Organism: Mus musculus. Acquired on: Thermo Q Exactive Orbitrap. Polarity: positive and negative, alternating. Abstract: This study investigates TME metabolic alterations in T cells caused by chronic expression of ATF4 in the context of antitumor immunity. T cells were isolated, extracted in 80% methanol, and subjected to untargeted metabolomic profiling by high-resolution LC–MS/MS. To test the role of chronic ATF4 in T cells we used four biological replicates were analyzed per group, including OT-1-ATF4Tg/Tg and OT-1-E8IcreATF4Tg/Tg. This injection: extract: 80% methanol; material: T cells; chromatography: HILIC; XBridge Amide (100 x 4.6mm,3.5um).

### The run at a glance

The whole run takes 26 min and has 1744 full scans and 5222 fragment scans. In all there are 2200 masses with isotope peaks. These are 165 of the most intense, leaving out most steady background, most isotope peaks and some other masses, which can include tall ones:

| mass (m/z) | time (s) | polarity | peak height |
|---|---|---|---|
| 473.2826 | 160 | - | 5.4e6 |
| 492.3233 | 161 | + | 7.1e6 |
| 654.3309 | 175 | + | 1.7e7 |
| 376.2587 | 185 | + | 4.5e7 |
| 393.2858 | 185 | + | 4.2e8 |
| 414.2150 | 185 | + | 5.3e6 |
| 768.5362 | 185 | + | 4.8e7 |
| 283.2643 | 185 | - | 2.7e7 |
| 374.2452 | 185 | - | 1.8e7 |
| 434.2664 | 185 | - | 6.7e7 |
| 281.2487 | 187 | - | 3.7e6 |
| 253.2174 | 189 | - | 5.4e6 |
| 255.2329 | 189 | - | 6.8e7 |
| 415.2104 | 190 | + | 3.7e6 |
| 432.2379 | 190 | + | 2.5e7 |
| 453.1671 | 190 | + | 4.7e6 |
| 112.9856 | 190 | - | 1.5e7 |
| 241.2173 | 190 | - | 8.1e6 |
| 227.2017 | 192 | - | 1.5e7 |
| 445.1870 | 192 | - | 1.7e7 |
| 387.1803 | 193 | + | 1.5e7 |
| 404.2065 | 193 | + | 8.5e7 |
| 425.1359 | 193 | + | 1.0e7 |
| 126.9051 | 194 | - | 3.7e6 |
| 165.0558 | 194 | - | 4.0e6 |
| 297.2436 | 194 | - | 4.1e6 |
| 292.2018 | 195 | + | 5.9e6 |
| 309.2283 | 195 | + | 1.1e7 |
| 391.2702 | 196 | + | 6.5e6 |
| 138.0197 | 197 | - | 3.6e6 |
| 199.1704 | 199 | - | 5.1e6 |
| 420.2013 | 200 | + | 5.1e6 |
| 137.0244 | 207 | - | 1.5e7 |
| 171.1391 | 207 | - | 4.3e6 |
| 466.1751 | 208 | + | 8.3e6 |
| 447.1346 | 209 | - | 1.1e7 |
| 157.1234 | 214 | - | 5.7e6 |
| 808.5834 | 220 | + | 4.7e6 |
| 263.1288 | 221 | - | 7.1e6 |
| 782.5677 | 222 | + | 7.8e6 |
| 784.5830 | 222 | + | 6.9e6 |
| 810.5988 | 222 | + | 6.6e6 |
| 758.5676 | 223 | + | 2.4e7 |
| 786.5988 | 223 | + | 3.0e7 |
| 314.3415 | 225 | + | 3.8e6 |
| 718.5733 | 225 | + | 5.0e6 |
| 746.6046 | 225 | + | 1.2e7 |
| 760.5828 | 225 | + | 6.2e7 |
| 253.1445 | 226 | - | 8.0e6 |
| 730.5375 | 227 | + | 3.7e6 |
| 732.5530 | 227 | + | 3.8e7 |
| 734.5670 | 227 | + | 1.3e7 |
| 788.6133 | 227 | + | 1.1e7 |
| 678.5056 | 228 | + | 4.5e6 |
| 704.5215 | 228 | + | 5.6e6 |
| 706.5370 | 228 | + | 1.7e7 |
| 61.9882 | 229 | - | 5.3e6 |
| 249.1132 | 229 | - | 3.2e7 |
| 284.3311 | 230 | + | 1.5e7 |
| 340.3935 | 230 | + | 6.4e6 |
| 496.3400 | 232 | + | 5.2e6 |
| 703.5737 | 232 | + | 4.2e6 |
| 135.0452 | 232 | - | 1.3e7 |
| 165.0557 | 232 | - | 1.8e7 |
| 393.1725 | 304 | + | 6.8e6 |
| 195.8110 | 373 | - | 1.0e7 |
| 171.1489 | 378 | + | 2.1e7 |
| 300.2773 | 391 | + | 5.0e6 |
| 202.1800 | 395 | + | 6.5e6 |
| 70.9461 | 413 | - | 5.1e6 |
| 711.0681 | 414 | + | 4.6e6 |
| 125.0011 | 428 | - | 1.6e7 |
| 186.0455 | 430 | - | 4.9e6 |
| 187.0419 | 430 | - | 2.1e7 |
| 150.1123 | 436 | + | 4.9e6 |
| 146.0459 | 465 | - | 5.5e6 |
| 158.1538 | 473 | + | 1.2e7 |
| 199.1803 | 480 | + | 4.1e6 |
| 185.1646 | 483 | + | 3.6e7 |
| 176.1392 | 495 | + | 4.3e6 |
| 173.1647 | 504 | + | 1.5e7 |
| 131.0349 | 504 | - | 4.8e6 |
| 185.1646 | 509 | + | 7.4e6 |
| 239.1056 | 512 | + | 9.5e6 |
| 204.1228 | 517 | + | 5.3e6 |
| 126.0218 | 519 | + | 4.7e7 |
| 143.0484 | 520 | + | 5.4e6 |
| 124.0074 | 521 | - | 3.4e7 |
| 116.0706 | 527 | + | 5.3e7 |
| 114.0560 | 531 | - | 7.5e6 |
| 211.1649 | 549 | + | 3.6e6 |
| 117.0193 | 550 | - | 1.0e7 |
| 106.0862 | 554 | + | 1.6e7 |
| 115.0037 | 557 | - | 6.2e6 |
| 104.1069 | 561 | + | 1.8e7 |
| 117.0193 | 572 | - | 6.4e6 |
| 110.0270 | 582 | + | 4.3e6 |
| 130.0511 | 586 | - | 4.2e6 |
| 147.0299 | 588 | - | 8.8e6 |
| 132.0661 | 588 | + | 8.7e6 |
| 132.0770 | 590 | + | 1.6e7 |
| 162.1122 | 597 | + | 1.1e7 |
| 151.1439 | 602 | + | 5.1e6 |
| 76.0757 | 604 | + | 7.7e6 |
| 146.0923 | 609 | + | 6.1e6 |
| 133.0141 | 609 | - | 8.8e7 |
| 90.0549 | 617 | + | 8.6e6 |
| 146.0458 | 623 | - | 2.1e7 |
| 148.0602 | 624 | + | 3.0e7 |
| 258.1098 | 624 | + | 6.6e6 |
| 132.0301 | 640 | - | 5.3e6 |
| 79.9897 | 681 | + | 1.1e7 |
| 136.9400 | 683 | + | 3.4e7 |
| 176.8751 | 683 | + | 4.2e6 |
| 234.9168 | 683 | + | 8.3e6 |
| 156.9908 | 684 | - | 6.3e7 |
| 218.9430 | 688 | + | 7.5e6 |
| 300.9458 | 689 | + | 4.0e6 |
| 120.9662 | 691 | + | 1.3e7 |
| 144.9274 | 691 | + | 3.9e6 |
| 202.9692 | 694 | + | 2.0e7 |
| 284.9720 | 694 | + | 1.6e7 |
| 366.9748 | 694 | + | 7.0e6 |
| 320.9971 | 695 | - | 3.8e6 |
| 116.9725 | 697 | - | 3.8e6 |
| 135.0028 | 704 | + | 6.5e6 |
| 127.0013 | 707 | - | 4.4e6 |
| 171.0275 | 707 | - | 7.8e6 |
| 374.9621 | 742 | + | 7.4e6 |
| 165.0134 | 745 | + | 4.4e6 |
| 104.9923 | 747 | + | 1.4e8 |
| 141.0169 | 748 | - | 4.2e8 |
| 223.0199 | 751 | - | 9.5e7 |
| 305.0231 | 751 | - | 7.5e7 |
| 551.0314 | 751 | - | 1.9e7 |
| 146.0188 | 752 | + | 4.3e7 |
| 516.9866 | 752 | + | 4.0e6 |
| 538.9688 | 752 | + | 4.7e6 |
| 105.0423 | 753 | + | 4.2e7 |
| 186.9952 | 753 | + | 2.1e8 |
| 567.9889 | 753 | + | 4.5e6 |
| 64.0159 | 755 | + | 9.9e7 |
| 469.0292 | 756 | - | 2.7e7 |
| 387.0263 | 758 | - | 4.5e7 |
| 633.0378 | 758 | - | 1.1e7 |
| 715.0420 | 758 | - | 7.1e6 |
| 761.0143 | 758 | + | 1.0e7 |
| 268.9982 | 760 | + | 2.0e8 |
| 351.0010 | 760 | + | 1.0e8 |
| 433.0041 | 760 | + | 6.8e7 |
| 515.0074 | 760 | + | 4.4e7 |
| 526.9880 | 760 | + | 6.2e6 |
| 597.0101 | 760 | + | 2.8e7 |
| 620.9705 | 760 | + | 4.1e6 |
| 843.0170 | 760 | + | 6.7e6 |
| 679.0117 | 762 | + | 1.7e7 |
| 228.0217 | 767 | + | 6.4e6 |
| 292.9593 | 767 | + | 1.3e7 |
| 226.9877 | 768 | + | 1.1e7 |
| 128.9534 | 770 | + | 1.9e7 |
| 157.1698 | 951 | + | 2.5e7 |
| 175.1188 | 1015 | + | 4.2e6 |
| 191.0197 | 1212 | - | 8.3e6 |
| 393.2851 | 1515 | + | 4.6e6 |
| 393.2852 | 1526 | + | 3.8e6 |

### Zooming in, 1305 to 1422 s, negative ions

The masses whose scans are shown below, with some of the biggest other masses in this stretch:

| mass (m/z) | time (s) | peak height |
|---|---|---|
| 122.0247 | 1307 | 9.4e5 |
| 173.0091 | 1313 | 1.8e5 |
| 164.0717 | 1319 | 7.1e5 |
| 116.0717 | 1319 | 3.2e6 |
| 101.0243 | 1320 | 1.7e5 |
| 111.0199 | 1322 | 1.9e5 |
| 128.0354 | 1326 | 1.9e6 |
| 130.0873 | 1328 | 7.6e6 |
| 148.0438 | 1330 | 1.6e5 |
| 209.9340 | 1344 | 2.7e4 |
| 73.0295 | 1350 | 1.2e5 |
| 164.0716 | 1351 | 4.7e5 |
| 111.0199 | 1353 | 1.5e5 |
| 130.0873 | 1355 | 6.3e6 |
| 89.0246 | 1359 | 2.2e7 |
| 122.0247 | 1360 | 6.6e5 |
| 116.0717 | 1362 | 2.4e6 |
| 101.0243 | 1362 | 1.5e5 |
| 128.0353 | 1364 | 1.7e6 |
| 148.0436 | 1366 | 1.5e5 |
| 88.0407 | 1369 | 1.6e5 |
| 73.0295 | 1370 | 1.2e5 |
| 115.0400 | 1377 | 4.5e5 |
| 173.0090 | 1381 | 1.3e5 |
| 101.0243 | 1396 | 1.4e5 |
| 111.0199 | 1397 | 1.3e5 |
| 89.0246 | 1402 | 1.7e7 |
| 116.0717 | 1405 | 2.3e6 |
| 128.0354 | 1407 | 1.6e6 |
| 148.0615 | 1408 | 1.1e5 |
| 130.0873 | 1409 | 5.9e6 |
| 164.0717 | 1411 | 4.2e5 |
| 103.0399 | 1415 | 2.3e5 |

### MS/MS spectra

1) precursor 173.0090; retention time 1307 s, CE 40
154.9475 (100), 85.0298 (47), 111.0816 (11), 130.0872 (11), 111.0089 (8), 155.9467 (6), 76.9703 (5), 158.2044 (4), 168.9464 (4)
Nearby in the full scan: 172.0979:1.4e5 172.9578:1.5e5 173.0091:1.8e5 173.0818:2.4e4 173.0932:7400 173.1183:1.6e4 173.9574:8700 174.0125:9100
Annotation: The ion is C6H5O6-. Another ion of the same compound would help confirm this. Much of the strong signal is not assigned to this ion. The spectrum may be mixed.

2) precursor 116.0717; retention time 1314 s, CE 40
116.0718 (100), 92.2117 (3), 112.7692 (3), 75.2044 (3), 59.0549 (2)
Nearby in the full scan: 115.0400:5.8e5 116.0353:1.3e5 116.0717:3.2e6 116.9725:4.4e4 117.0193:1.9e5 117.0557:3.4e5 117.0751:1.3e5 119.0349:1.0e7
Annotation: Best ion formula, uncertain: C5H10NO2-. This scan alone may not settle the call.

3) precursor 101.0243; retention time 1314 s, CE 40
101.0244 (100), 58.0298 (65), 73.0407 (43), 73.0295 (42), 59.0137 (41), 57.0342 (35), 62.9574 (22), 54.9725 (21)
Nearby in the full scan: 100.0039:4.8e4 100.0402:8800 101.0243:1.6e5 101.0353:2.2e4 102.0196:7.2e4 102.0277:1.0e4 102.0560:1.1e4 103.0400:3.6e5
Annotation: The ion is C4H5O3-. This scan alone may not settle the call.

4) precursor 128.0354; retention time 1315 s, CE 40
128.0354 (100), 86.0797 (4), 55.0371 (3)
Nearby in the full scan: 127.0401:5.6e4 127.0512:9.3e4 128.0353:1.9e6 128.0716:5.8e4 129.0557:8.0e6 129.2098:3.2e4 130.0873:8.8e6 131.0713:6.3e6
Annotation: The ion is C5H6NO3-. This scan alone may not settle the call.

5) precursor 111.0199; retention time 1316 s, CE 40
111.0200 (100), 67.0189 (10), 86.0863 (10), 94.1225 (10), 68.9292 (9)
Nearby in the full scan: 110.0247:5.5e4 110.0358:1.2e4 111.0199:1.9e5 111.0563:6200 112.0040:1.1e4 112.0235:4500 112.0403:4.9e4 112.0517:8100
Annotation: The ion is C4H3N2O2-.

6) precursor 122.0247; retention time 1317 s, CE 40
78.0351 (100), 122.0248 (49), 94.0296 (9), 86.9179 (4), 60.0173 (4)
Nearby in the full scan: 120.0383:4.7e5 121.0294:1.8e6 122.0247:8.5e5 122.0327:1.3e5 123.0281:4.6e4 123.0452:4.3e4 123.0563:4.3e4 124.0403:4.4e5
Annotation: Tentatively nicotinic acid, O=C(O)c1cccnc1 (C6H5NO2, [M-H]-). (p = 0.53).
Structure candidates for C6H5NO2 [M-H]-, most likely first: nicotinic acid, O=C(O)c1cccnc1 (0.53); Isonicotinic acid, O=C(O)c1ccncc1 (0.06); 2-hydroxyazepin-4-one, O=c1cccnc(O)c1 (0.06); none of these (0.35)
Peak assignments: 78.0351 C5H4N- (CO2 lost); 94.0296 C5H4NO- (CO lost); 122.0248 C6H4NO2- precursor

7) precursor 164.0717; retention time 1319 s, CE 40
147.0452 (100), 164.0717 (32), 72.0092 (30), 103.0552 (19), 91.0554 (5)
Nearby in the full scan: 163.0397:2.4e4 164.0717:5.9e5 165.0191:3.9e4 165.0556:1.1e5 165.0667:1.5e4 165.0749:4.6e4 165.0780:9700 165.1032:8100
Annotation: [M-H]- of C9H11NO2, probably Phenylalanine, NC(Cc1ccccc1)C(=O)O. (p = 0.75). Likely class: Carboxylic acids and derivatives.
Structure candidates for C9H11NO2 [M-H]-, most likely first: Phenylalanine, NC(Cc1ccccc1)C(=O)O (0.75); none of these (0.25)
Peak assignments: 72.0092 C2H2NO2- (C7H8 lost); 91.0554 C7H7- from *Cc1ccccc1; 103.0552 C8H7- (CH3NO2 lost); 147.0452 C9H7O2- (NH3 lost); 164.0717 C9H10NO2- precursor

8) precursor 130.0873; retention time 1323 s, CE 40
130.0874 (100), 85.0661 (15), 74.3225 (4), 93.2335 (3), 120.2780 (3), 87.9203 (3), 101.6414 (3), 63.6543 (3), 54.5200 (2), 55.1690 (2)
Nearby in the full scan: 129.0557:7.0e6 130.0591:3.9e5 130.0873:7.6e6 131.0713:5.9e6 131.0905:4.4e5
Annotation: The ion is C6H12NO2-. This scan alone may not settle the call.

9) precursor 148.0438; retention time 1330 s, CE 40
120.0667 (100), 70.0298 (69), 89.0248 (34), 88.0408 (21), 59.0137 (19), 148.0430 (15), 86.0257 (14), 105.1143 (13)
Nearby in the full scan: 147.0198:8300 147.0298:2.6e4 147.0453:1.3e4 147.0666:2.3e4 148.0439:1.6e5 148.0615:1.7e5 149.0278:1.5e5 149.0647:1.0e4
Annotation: Best ion formula, uncertain: C5H10NO2S-. The spectrum may be mixed.

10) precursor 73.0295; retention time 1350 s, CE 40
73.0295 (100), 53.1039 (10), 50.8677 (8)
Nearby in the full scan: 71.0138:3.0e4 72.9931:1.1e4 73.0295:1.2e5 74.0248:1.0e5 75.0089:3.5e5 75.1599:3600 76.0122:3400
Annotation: The ion is C3H5O2-. May be an in-source fragment.

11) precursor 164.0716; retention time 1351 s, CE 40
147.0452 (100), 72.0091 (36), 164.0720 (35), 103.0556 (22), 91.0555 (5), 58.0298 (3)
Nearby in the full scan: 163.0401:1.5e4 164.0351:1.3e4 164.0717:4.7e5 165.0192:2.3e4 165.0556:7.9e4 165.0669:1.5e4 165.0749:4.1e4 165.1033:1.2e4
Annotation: [M-H]- of C9H11NO2, probably Phenylalanine, NC(Cc1ccccc1)C(=O)O. (p = 0.74).
Structure candidates for C9H11NO2 [M-H]-, most likely first: Phenylalanine, NC(Cc1ccccc1)C(=O)O (0.74); none of these (0.26)
Peak assignments: 72.0091 C2H2NO2- (C7H8 lost); 91.0555 C7H7- from *Cc1ccccc1; 103.0556 C8H7- (CH3NO2 lost); 147.0452 C9H7O2- (NH3 lost); 164.0720 C9H10NO2- precursor

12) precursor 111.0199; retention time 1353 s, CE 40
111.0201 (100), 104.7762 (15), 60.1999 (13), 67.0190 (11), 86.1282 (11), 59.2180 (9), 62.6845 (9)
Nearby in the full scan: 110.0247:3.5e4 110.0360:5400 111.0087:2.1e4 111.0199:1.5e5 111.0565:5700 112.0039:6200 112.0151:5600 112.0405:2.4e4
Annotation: The ion is C4H3N2O2-. This scan alone may not settle the call.

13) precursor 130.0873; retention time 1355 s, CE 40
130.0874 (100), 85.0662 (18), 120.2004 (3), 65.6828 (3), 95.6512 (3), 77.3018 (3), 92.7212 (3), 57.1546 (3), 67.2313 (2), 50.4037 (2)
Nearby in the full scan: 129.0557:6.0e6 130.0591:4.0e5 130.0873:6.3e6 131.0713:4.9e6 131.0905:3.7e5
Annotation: The ion is C6H12NO2-. This scan alone may not settle the call.

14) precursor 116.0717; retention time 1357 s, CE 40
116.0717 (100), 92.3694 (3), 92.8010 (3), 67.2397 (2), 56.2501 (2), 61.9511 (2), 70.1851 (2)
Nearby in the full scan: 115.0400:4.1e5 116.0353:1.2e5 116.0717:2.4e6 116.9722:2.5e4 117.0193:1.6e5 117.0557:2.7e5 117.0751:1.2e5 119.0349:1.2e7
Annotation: The ion is C5H10NO2-. This scan alone may not settle the call.

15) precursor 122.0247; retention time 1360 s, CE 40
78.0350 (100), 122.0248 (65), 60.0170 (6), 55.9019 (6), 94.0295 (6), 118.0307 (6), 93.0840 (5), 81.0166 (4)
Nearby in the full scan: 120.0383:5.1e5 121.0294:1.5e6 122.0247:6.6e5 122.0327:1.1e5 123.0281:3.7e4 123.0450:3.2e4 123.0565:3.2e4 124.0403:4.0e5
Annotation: Losses from the precursor: CO2 to 78.0350. Ranked ion formulas (unconfirmed): C6H4NO2- 0.93. Top candidate: [M-H]- of C6H5NO2. If C6H4NO2-: fragment formulas: 94.0295 C5H4NO-, 78.0350 C5H4N-. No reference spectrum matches.

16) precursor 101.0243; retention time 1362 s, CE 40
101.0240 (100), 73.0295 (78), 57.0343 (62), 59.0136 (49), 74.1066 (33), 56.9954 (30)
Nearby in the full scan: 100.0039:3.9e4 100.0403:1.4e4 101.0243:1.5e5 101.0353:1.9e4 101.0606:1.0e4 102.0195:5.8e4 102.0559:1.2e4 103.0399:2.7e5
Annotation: [M-H]- of C4H6O3; a weak lead is 2-Oxobutyric acid, CCC(=O)C(=O)O or something close to it. (p = 0.52).
Structure candidates for C4H6O3 [M-H]-, most likely first: 2-Oxobutyric acid, CCC(=O)C(=O)O (0.41); 2,3-dihydroxybut-3-enal, C=C(O)C(O)C=O (0.10); 2-hydroxy-3-oxobutanal, CC(=O)C(O)C=O (in silico) (0.04); none of these (0.45)
Peak assignments: 57.0343 C3H5O- (CO2 lost); 59.0136 C2H3O2- (C2H2O lost); 73.0295 C3H5O2- (CO lost); 101.0240 C4H5O3- precursor

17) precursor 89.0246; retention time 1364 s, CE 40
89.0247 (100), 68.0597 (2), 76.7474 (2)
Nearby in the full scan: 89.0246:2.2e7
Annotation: Best ion formula, uncertain: C3H5O3-. This scan alone may not settle the call.

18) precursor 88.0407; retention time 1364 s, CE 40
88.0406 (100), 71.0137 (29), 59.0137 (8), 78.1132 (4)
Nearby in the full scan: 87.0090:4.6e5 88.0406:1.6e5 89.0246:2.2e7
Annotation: Best ion formula, uncertain: C3H6NO2-. (p = 0.83).
Structure candidates for C3H7NO2 [M-H]-, most likely first: Alanine, CC(N)C(=O)O (0.06); 3-amino-2-hydroxypropanal, NCC(O)C=O (in silico) (0.03); beta-Alanine, NCCC(=O)O (0.03); none of these (0.88)
Peak assignments: 59.0137 C2H3O2- (CH3N lost); 71.0137 C3H3O2- (NH3 lost); 88.0406 C3H6NO2- precursor

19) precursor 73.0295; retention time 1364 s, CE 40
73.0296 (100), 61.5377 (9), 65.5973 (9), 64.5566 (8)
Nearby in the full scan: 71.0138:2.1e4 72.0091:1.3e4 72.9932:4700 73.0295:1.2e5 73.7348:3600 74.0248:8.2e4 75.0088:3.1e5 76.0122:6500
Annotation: The ion is C3H5O2-. May be an in-source fragment.

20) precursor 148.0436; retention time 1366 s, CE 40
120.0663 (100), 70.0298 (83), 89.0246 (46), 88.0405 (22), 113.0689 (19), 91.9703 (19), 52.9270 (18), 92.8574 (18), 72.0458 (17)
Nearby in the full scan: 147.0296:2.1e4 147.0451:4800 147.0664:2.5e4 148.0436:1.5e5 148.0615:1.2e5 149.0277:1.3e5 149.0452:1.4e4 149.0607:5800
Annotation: Best ion formula, uncertain: C5H10NO2S-. Much of the strong signal is not assigned to this ion.

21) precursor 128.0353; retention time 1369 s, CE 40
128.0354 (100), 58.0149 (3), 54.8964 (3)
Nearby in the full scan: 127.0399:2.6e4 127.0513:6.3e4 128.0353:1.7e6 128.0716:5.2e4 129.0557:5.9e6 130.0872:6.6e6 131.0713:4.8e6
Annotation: The ion is C5H6NO3-. This scan alone may not settle the call.

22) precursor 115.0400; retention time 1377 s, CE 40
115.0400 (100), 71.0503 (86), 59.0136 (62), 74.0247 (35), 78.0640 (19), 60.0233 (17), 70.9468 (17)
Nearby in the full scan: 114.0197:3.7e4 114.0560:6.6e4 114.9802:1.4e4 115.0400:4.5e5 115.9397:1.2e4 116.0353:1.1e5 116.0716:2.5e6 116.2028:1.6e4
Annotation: The ion is C5H7O3-. This scan alone may not settle the call. (p = 0.98).
Peak assignments: 59.0136 C2H3O2- (C3H4O lost); 71.0503 C4H7O- (CO2 lost); 115.0400 C5H7O3- precursor

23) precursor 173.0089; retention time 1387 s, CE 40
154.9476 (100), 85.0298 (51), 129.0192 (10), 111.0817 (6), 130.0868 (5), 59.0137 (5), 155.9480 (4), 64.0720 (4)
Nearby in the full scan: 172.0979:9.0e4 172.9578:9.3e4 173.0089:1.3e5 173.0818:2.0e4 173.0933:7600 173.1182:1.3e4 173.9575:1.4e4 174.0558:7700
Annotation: The ion is C6H5O6-. Much of the strong signal is not assigned to this ion. The spectrum may be mixed.

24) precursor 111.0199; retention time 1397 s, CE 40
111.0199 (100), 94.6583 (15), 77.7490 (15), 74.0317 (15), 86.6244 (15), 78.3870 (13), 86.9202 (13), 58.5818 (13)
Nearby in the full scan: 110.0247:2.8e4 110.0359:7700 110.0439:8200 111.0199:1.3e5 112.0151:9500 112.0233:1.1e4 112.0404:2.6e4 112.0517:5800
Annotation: Best ion formula, uncertain: C4H3N2O2-. This scan alone may not settle the call.

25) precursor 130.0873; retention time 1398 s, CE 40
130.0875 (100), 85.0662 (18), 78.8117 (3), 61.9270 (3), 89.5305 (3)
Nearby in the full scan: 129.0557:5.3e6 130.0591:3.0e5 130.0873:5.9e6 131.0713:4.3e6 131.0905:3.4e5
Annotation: The ion is C6H12NO2-. This scan alone may not settle the call. (p = 0.96).
Peak assignments: 85.0662 C5H9O- (CH3NO lost); 130.0875 C6H12NO2- precursor

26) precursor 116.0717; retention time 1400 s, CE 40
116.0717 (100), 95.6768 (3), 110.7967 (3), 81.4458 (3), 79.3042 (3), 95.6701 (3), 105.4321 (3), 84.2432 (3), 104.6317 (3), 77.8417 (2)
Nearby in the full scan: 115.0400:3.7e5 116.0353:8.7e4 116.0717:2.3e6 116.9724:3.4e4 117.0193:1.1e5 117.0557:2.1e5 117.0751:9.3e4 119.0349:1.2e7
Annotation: The ion is C5H10NO2-. This scan alone may not settle the call.

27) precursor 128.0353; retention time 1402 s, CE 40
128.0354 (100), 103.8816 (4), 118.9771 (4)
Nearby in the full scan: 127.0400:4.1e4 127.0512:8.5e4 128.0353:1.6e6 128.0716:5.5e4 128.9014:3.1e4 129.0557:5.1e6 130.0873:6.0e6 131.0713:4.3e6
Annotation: The ion is C5H6NO3-. This scan alone may not settle the call.

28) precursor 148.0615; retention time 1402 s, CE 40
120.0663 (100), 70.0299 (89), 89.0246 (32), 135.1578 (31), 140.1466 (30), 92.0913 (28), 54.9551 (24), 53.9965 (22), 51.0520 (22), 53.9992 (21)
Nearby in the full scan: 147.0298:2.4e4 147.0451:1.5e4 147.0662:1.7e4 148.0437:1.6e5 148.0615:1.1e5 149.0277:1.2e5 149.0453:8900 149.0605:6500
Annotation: Best ion formula, uncertain: C5H10NO4-. (p = 0.86) The spectrum may be mixed.
Peak assignments: 53.9992 C2NO-; 70.0299 C3H4NO- (C2H6O3 lost); 89.0246 C3H5O3- (C2H5NO lost); 120.0663 C4H10NO3- (CO lost)

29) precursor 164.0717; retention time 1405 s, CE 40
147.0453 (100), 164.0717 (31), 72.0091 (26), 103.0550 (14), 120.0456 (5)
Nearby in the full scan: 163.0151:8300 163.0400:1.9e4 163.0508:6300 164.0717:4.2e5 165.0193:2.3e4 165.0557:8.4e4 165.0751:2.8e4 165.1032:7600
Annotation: [M-H]- of C9H11NO2, probably Phenylalanine, NC(Cc1ccccc1)C(=O)O. (p = 0.75). Likely class: Carboxylic acids and derivatives.
Structure candidates for C9H11NO2 [M-H]-, most likely first: Phenylalanine, NC(Cc1ccccc1)C(=O)O (0.75); none of these (0.25)
Peak assignments: 72.0091 C2H2NO2- (C7H8 lost); 103.0550 C8H7- (CH3NO2 lost); 120.0456 C7H6NO- (C2H4O lost); 147.0453 C9H7O2- (NH3 lost); 164.0717 C9H10NO2- precursor

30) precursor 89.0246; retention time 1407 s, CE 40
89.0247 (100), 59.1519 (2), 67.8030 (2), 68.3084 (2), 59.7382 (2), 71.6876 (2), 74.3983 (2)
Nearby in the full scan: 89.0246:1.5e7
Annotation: Best ion formula, uncertain: C3H5O3-. May be an in-source fragment.

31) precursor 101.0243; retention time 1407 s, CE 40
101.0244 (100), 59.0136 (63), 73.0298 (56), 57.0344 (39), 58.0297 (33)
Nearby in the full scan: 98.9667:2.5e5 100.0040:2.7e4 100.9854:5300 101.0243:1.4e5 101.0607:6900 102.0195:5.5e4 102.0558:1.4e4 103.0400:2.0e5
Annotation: Ion C4H5O3-, likely [M-H]- of C4H6O3; structure open. (p = 0.99).
Structure candidates for C4H6O3 [M-H]-, most likely first: 2-Oxobutyric acid, CCC(=O)C(=O)O (0.36); Methylmalonic acid semialdehyde, CC(C=O)C(=O)O (0.06); Methyl pyruvate, COC(=O)C(C)=O (0.05); 3-hydroxybut-2-enoic acid, CC(O)=CC(=O)O (0.04); 1-hydroxybutane-2,3-dione, CC(=O)C(=O)CO (in silico) (0.03); none of these (0.46)
Peak assignments: 57.0344 C3H5O- (CO2 lost); 59.0136 C2H3O2- (C2H2O lost); 73.0298 C3H5O2- (CO lost); 101.0244 C4H5O3- precursor

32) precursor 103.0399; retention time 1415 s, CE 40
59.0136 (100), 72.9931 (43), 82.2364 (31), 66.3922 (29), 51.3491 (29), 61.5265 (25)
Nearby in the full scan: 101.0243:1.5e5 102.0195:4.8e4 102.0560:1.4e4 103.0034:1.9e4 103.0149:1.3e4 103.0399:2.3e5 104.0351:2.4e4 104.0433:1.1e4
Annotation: The ion is C4H7O3-. This scan alone may not settle the call. (p = 0.98).
Peak assignments: 59.0136 C2H3O2- (C2H4O lost); 72.9931 C2HO3- (C2H6 lost)

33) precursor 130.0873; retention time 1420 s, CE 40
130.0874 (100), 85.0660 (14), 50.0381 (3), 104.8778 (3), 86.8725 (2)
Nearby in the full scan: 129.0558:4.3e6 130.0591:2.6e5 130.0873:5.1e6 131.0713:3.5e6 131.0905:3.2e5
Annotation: The ion is C6H12NO2-. (p = 1.00).
Peak assignments: 85.0660 C5H9O- (CH3NO lost); 130.0874 C6H12NO2- precursor

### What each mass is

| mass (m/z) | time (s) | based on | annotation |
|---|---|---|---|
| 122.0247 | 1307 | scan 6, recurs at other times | tentatively nicotinic acid, C6H5NO2 [M-H]- (perhaps background, or a peak's tail) |
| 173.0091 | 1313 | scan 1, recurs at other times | probably C6H5O6- (the spectrum may be mixed) (perhaps background, or a peak's tail) |
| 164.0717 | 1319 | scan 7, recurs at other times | likely Phenylalanine, C9H11NO2 [M-H]- (perhaps background, or a peak's tail) |
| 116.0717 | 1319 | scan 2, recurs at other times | tentatively C5H10NO2- (perhaps background, or a peak's tail) |
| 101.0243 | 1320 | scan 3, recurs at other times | probably C4H5O3- (perhaps background, or a peak's tail) |
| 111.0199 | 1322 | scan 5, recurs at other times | probably C4H3N2O2- (perhaps background, or a peak's tail) |
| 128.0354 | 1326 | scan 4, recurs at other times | probably C5H6NO3- (perhaps background, or a peak's tail) |
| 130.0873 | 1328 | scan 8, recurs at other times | probably C6H12NO2- (perhaps background, or a peak's tail) |
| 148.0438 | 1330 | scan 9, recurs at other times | tentatively C5H10NO2S- (the spectrum may be mixed) (perhaps background, or a peak's tail) |
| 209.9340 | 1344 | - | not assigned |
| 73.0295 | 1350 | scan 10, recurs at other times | probably C3H5O2- (perhaps background, or a peak's tail) |
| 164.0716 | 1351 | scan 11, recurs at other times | likely Phenylalanine, C9H11NO2 [M-H]- (perhaps background, or a peak's tail) |
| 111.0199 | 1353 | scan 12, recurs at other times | probably C4H3N2O2- (perhaps background, or a peak's tail) |
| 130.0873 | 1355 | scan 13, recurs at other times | probably C6H12NO2- (perhaps background, or a peak's tail) |
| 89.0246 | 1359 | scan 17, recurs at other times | tentatively C3H5O3- (perhaps background, or a peak's tail) |
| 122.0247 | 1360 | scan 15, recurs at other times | not assigned (perhaps background, or a peak's tail) |
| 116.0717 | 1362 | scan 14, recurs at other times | probably C5H10NO2- (perhaps background, or a peak's tail) |
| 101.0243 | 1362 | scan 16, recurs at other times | tentatively 2-Oxobutyric acid or an isomer, C4H6O3 [M-H]- (perhaps background, or a peak's tail) |
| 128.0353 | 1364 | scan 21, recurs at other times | probably C5H6NO3- (perhaps background, or a peak's tail) |
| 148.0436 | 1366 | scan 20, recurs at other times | tentatively C5H10NO2S- (the spectrum may be mixed) (perhaps background, or a peak's tail) |
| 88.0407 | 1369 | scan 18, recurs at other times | tentatively C3H6NO2- (perhaps background, or a peak's tail) |
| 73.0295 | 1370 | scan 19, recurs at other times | probably C3H5O2- (perhaps background, or a peak's tail) |
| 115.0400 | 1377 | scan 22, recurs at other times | probably C5H7O3- (perhaps background, or a peak's tail) |
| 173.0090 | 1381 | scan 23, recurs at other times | probably C6H5O6- (the spectrum may be mixed) (perhaps background, or a peak's tail) |
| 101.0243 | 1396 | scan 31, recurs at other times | probably C4H6O3 [M-H]- (perhaps background, or a peak's tail) |
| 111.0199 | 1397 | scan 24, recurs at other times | tentatively C4H3N2O2- (perhaps background, or a peak's tail) |
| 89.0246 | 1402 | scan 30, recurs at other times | tentatively C3H5O3- (perhaps background, or a peak's tail) |
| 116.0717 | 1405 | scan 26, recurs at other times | probably C5H10NO2- (perhaps background, or a peak's tail) |
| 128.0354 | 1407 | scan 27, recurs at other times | probably C5H6NO3- (perhaps background, or a peak's tail) |
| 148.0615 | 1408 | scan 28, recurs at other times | tentatively C5H10NO4- (the spectrum may be mixed) (perhaps background, or a peak's tail) |
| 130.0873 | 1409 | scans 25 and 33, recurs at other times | probably C6H12NO2- (perhaps background, or a peak's tail) |
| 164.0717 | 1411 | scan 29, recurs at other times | likely Phenylalanine, C9H11NO2 [M-H]- (perhaps background, or a peak's tail) |
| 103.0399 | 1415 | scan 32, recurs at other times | probably C4H7O3- (perhaps background, or a peak's tail) |